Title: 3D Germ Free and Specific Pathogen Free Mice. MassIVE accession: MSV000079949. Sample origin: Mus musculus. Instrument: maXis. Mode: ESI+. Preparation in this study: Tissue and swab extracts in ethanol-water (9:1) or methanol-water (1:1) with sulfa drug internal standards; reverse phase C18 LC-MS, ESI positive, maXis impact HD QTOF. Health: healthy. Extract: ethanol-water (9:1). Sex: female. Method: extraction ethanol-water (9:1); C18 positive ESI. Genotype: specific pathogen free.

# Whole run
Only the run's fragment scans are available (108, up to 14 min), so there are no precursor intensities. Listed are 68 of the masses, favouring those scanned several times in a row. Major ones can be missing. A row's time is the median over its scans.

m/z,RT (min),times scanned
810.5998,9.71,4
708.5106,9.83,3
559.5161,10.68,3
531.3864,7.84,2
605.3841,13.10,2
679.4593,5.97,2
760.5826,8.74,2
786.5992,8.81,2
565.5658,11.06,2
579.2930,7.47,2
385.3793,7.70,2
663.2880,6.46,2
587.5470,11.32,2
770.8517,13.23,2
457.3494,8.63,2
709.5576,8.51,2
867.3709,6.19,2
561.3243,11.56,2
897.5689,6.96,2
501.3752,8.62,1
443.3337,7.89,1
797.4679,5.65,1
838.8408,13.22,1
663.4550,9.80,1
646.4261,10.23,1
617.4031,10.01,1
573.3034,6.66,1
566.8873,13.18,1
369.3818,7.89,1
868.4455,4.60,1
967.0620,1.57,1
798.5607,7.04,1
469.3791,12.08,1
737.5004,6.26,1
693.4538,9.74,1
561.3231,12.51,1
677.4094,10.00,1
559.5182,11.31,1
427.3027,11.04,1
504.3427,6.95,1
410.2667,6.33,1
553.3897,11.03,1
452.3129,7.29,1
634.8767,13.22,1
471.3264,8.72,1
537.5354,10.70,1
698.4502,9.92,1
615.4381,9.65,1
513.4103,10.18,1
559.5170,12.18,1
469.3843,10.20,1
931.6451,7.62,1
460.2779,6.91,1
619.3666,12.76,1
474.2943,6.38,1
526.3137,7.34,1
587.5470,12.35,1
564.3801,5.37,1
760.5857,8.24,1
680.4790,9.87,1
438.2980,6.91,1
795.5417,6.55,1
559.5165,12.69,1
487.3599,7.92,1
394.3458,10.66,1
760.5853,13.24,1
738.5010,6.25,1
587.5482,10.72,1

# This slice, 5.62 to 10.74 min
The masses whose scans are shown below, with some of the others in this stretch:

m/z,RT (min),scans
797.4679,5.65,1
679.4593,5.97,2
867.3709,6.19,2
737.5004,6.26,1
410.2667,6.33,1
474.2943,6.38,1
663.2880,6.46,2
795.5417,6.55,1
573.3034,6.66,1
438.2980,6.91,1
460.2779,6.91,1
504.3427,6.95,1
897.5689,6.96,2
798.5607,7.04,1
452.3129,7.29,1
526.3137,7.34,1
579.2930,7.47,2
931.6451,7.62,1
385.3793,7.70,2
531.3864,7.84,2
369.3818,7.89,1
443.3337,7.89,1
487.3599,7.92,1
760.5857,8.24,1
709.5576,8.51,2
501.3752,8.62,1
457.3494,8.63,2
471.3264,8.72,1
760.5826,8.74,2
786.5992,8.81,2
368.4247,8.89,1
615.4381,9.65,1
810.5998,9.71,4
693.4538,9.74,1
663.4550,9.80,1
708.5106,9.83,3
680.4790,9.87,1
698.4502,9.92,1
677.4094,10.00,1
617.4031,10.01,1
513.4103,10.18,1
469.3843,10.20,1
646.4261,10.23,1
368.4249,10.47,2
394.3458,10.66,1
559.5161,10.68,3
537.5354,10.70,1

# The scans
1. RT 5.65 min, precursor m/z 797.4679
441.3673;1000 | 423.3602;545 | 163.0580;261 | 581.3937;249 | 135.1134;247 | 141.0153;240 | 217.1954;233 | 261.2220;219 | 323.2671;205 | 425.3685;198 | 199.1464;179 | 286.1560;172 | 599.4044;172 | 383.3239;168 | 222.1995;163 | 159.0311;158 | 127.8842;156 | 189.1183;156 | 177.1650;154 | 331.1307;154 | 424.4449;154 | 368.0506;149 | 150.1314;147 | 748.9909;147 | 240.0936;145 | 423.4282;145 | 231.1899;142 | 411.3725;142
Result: The ion is C42H69O14+. This scan alone may not settle the call.

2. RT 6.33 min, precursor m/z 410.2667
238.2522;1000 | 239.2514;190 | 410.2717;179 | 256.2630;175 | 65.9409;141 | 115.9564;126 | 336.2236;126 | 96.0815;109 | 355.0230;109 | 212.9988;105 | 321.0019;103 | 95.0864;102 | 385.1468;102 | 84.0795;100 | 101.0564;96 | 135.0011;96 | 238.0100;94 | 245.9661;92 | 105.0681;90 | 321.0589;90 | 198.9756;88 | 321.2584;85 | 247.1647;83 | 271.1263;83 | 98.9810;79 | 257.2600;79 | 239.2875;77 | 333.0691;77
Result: Tentative composition C19H41NO6P+.
Peaks: 256.2630: C16H34NO+; 238.2522: C16H32N+; 96.0815: C6H10N+; 95.0864: C7H11+

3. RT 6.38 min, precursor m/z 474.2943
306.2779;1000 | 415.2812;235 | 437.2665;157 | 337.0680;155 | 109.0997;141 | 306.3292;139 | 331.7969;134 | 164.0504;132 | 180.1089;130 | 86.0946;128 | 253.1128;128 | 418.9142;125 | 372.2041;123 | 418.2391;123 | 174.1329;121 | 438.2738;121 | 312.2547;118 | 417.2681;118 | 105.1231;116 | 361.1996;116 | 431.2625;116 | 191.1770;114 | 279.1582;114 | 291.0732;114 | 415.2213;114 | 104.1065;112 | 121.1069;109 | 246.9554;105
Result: Tentatively the lipid LPC O-14:1 (C22H46NO6P, [M+Na]+). This scan alone may not settle the call.
Peaks: 415.2213: C19H37NaO6P+ (loss of C3H9N); 312.2547: C18H34NO3+; 104.1065: C5H14NO+

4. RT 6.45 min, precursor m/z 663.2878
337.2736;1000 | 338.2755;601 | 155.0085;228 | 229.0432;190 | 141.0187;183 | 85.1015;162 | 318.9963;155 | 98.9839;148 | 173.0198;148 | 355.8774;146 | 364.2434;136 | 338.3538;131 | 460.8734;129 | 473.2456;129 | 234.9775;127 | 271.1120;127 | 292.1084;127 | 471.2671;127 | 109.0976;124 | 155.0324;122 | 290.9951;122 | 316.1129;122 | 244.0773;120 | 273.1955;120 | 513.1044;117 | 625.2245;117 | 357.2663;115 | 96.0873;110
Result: Small ions: 141.0187 C6H5O4+, 85.1015 C6H13+. Formula: undetermined. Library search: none.

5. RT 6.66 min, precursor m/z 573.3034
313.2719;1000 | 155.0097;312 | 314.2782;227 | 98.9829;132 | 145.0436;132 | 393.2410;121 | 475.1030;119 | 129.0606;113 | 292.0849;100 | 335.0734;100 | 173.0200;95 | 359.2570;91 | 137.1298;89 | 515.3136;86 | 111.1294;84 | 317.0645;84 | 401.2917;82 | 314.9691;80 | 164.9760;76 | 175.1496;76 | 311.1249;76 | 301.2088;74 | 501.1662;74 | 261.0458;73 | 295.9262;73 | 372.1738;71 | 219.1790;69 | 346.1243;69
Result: Tentatively the lipid LPI 16:0 (C25H49O12P, [M+H]+). This scan alone may not settle the call.
Peaks: 401.2917: C22H41O6+; 393.2410: C19H38O6P+; 359.2570: C23H35O3+; 335.0734: C9H20O11P+; 317.0645: C9H18O10P+; 313.2719: C19H37O3+; 311.1249: C12H24O7P+; 292.0849: C15H17O4P+•; 173.0200: C3H10O6P+; 155.0097: C3H8O5P+

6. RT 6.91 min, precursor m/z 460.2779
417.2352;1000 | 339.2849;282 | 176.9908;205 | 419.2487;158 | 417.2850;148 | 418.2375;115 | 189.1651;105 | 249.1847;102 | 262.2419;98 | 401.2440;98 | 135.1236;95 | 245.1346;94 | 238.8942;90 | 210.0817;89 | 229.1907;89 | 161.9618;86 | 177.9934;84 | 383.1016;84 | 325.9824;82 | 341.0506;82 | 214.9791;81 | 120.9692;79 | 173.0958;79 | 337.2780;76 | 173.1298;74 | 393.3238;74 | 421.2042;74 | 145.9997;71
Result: Likely the lipid LPE O-16:1 (C21H44NO6P, [M+Na]+).
Peaks: 417.2352: C19H39NaO6P+ (loss of C2H5N); 339.2849: C19H40NaO3+; 249.1847: C16H25O2+; 173.0958: C12H13O+; 145.9997: C4H5NO3P+; 120.9692: C2H2O4P+

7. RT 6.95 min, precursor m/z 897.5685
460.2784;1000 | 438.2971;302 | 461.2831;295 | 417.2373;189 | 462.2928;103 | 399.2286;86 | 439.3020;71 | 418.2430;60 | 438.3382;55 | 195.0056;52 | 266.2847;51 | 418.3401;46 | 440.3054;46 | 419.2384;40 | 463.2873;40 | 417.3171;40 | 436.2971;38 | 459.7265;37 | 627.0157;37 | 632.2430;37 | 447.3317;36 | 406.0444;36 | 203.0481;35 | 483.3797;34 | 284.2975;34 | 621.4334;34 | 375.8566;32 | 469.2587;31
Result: Elutes with scan 6, and together they fit one molecule, C21H44NO6P, as [M+Na]+ there and [2M+Na]+ here. Tentatively the lipid LPE O-16:1 (C21H44NO6P, [2M+Na]+). Another ion of the same compound would help confirm this.
Peaks: 266.2847: C18H36N+

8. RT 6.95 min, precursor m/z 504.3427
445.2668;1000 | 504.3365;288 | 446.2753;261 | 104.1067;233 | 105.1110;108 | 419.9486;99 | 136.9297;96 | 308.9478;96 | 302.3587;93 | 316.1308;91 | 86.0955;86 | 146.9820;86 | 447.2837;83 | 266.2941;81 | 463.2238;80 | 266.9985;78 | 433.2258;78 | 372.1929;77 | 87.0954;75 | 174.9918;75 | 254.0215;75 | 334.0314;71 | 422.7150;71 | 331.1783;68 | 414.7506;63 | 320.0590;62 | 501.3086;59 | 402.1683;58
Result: Tentatively the lipid LPC O-16:0 (C24H52NO6P, [M+Na]+).
Peaks: 504.3365: C24H52NNaO6P+ (precursor); 447.2837: C21H45NaO6P+ (loss of C3H7N); 445.2668: C21H43NaO6P+ (loss of C3H9N); 146.9820: C2H5NaO4P+; 104.1067: C5H14NO+; 86.0955: C5H12N+

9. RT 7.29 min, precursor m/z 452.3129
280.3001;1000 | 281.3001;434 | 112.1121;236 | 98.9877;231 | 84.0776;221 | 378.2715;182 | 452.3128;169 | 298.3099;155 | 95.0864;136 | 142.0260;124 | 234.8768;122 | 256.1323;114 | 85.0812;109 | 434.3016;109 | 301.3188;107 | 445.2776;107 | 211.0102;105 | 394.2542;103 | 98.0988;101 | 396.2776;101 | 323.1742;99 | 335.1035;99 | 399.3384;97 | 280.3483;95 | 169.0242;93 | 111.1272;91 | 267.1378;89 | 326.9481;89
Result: Likely the lipid LPE O-17:1 (C22H46NO6P, [M+H]+).
Peaks: 452.3128: C22H47NO6P+ (precursor); 434.3016: C22H45NO5P+ (loss of H2O); 298.3099: C19H40NO+; 280.3001: C19H38N+; 256.1323: C9H23NO5P+; 142.0260: C2H9NO4P+; 112.1121: C7H14N+; 95.0864: C7H11+

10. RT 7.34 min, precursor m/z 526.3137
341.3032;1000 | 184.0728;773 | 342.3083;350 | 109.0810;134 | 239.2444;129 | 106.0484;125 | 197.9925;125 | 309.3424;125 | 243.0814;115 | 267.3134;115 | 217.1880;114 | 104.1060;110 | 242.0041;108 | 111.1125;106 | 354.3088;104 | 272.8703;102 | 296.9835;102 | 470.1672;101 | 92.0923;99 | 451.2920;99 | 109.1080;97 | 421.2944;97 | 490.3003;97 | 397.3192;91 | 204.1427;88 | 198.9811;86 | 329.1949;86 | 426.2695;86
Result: Likely the lipid LPS 18:0 (C24H48NO9P, [M+H]+).
Peaks: 341.3032: C21H41O3+; 329.1949: C17H29O6+; 184.0728: C5H15NO4P+; 104.1060: C5H14NO+

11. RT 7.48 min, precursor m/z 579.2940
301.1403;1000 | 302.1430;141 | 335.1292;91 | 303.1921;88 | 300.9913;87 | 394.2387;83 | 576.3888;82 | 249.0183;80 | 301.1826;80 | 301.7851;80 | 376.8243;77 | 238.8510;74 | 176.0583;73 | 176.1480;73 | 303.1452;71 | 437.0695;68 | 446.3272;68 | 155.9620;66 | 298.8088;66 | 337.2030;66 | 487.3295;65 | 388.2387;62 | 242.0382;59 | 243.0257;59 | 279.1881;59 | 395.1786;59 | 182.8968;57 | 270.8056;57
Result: Tentative composition C32H44NaO8+. This scan alone may not settle the call.
Peaks: 337.2030: C19H29O5+; 335.1292: C21H19O4+; 303.1921: C17H28NaO3+; 303.1452: C14H23O7+; 301.1403: C16H22NaO4+; 243.0257: C11H8NaO5+

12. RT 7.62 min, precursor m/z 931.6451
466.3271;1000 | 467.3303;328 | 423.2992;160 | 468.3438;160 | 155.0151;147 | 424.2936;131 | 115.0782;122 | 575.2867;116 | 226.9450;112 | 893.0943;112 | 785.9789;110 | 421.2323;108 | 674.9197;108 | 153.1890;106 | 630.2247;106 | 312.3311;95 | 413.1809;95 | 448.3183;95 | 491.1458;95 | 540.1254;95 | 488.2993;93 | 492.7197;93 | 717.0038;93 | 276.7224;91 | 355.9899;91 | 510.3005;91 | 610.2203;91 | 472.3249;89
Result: Tentative composition C46H97N2O12P2+. This scan alone may not settle the call.
Peaks: 575.2867: C23H49N2O10P2+; 468.3438: C23H51NO6P+; 466.3271: C23H49NO6P+; 226.9450: C3H2NO9P+•

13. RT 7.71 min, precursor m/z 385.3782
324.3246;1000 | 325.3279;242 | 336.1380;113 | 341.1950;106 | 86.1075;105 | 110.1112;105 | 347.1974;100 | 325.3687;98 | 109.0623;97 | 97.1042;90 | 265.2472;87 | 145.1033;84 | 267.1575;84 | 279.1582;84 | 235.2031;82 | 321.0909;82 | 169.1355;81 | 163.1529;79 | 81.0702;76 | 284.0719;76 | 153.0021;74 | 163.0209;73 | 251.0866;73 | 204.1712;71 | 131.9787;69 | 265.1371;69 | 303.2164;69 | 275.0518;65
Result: Tentative composition C23H49N2O2+. This scan alone may not settle the call.
Peaks: 324.3246: C21H42NO+ (loss of C2H7NO); 81.0702: C6H9+
Structure candidates for C23H48N2O2 [M+H]+, most likely first: N,N-dimethyl-3-(octadecanoylamino)propan-1-amine oxide, CCCCCCCCCCCCCCCCCC(=O)NCCC[N+](C)(C)[O-], p=0.13; other, p=0.87

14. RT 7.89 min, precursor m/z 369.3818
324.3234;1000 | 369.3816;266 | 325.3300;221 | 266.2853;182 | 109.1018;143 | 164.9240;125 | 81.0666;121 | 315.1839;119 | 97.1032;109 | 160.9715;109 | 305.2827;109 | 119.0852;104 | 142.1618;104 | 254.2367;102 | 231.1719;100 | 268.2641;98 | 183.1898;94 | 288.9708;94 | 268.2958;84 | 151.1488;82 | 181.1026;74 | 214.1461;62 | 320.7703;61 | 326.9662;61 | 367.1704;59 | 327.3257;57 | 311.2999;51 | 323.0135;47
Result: Tentative composition C23H49N2O+. This scan alone may not settle the call.

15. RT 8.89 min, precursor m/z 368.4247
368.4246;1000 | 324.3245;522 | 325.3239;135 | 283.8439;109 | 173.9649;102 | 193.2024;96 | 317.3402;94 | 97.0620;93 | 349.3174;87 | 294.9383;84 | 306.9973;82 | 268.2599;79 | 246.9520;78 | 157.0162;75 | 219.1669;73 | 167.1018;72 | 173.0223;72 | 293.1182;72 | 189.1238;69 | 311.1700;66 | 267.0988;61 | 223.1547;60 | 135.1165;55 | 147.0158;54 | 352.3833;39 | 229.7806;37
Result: Tentative composition C25H54N+.

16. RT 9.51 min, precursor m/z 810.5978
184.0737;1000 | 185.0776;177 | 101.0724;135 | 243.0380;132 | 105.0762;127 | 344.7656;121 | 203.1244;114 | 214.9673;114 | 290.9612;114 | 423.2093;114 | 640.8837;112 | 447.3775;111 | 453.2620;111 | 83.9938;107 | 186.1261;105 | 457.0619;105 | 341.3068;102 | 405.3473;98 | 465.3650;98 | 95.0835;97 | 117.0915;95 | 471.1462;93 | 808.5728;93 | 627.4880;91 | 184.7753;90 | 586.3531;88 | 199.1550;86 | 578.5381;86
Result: Likely formula C46H84NO8P ([M+H]+, ion C46H85NO8P+).
Peaks: 586.3531: C30H53NO8P+; 453.2620: C21H42O8P+; 405.3473: C23H50O3P+; 341.3068: C21H41O3+; 184.0737: C5H15NO4P+; 117.0915: C6H13O2+

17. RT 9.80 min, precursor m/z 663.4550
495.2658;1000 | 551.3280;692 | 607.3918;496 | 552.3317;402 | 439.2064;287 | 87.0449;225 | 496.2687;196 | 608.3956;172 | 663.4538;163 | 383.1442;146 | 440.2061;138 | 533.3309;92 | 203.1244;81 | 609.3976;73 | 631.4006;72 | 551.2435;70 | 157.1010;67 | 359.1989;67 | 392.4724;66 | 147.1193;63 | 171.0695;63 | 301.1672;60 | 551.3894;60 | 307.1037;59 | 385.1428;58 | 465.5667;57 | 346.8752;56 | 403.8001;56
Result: [M+H]+ of C42H63O4P, probably Tris(2,4-di-tert-butylphenyl)phosphate, CC(C)(C)c1ccc(OP(=O)(Oc2ccc(C(C)(C)C)cc2C(C)(C)C)Oc2ccc(C(C)(C)C)cc2C(C)(C)C)c(C(C)(C)C)c1.
Peaks: 663.4538: C42H64O4P+ (precursor); 607.3918: C38H56O4P+ (loss of C4H8); 551.3280: C34H48O4P+; 495.2658: C30H40O4P+; 157.1010: C12H13+
Structure candidates for C42H63O4P [M+H]+, most likely first: Tris(2,4-di-tert-butylphenyl)phosphate, CC(C)(C)c1ccc(OP(=O)(Oc2ccc(C(C)(C)C)cc2C(C)(C)C)Oc2ccc(C(C)(C)C)cc2C(C)(C)C)c(C(C)(C)C)c1, p=0.79; other, p=0.21

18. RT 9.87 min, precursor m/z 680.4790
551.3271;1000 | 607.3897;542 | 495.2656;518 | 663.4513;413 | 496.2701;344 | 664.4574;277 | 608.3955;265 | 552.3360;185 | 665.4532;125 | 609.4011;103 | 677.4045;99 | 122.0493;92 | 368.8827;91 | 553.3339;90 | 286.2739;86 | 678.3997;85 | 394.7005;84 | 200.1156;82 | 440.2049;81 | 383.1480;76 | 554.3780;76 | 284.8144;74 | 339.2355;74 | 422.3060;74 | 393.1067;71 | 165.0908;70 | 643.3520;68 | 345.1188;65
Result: Elutes with scan 17, and together they fit one molecule, C42H63O4P, as [M+H]+ there and [M+NH4]+ here. [M+NH4]+ of C42H63O4P, probably Tris(2,4-di-tert-butylphenyl)phosphate, CC(C)(C)c1ccc(OP(=O)(Oc2ccc(C(C)(C)C)cc2C(C)(C)C)Oc2ccc(C(C)(C)C)cc2C(C)(C)C)c(C(C)(C)C)c1.
Peaks: 664.4574: C42H65O4P+•; 663.4513: C42H64O4P+ (loss of NH3); 607.3897: C38H56O4P+ (loss of C4H11N); 554.3780: C34H53NO3P+; 552.3360: C34H49O4P+•; 551.3271: C34H48O4P+; 495.2656: C30H40O4P+
Structure candidates for C42H63O4P [M+NH4]+, most likely first: Tris(2,4-di-tert-butylphenyl)phosphate, CC(C)(C)c1ccc(OP(=O)(Oc2ccc(C(C)(C)C)cc2C(C)(C)C)Oc2ccc(C(C)(C)C)cc2C(C)(C)C)c(C(C)(C)C)c1, p=0.78; other, p=0.22

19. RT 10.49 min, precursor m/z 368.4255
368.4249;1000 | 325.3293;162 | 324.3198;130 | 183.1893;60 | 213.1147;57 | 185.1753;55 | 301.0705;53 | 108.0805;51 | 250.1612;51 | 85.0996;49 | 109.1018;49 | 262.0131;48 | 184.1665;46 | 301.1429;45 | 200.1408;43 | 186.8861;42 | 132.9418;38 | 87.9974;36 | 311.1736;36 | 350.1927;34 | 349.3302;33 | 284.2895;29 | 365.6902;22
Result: Tentative composition C25H54N+. This scan alone may not settle the call.

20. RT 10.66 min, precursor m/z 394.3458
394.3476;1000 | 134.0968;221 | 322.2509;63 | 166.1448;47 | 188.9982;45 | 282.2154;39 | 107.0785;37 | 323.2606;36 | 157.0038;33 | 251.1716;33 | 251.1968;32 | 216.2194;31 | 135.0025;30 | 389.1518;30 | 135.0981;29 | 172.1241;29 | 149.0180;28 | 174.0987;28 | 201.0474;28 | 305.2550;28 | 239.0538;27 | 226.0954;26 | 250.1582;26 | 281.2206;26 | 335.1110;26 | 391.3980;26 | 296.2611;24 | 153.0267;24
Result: [M+H]+ of C28H43N; a weak lead is DODPA, CC(C)(C)CC(C)(C)c1ccc(Nc2ccc(C(C)(C)CC(C)(C)C)cc2)cc1 or something close to it.

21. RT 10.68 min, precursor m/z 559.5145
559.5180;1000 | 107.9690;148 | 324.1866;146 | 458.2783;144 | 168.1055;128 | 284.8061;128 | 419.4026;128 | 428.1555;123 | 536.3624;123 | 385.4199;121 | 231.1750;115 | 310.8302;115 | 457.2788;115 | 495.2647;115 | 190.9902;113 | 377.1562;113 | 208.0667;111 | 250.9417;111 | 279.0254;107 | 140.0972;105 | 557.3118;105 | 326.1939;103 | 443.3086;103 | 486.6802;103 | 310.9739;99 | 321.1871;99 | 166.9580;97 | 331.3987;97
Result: Tentative composition C34H68N2NaO2+. Another ion of the same compound would help confirm this. Some main peaks are unassigned, so the spectrum may be mixed.

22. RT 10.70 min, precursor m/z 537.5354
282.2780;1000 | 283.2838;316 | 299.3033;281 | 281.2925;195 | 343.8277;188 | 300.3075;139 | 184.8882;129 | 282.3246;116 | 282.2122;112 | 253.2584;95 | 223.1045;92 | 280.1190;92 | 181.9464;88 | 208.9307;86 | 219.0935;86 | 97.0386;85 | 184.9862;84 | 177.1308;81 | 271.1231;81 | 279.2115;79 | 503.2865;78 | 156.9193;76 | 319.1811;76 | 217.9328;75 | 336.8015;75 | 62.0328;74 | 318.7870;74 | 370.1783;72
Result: Tentative composition C34H69N2O2+.

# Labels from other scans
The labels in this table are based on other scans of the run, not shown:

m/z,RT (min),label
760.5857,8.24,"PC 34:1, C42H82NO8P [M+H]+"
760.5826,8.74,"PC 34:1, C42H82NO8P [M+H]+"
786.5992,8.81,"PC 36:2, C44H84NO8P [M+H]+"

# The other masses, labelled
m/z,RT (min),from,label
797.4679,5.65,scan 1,probably C42H69O14+
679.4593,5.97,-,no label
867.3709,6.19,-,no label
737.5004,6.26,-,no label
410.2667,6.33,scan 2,tentatively C19H41NO6P+
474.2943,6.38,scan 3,"tentatively LPC O-14:1, C22H46NO6P [M+Na]+"
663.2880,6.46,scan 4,no label
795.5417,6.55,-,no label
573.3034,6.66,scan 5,"tentatively LPI 16:0, C25H49O12P [M+H]+"
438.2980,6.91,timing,probably [M+H]+ of the molecule that gives 460.2779 (likely LPE O-16:1)
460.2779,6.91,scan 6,"likely LPE O-16:1, C21H44NO6P [M+Na]+"
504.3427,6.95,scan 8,"tentatively LPC O-16:0, C24H52NO6P [M+Na]+"
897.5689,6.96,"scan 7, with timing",probably [2M+Na]+ of the molecule that gives 460.2779 (likely LPE O-16:1)
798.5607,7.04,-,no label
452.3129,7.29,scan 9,"likely LPE O-17:1, C22H46NO6P [M+H]+"
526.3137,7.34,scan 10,"likely LPS 18:0, C24H48NO9P [M+H]+"
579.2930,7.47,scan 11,tentatively C32H44NaO8+
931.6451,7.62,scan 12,tentatively C46H97N2O12P2+
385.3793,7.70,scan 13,tentatively C23H49N2O2+
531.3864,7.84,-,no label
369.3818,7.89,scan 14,tentatively C23H49N2O+
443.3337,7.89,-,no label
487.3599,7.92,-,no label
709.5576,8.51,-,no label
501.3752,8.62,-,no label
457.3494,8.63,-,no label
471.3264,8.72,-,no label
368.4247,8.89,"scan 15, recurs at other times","tentatively C25H54N+ (perhaps background, or a peak's tail)"
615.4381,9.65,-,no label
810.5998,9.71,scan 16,probably C46H84NO8P [M+H]+
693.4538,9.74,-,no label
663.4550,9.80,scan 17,"likely Tris(2,4-di-tert-butylphenyl)phosphate, C42H63O4P [M+H]+, usually a lab contaminant"
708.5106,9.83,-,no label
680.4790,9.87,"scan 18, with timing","probably [M+NH4]+ of the molecule that gives 663.4550 (likely Tris(2,4-di-tert-butylphenyl)phosphate), usually a lab contaminant"
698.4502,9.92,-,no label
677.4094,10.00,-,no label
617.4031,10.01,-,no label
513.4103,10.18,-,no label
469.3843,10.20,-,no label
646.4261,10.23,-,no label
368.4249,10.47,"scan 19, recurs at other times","tentatively C25H54N+ (perhaps background, or a peak's tail)"
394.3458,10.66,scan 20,"tentatively DODPA or an isomer, C28H43N [M+H]+, usually a lab contaminant"
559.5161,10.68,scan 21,tentatively C34H68N2NaO2+ (the spectrum may be mixed)
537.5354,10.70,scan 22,tentatively C34H69N2O2+

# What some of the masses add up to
- At 6.91 min, 3 masses probably come from one molecule, likely LPE O-16:1 (C21H44NO6P): 460.2779 [M+Na]+, 438.2980 [M+H]+ and 897.5689 [2M+Na]+.
- At 9.80 min, 2 masses probably come from one molecule, likely Tris(2,4-di-tert-butylphenyl)phosphate (C42H63O4P), usually a lab contaminant: 663.4550 [M+H]+ and 680.4790 [M+NH4]+.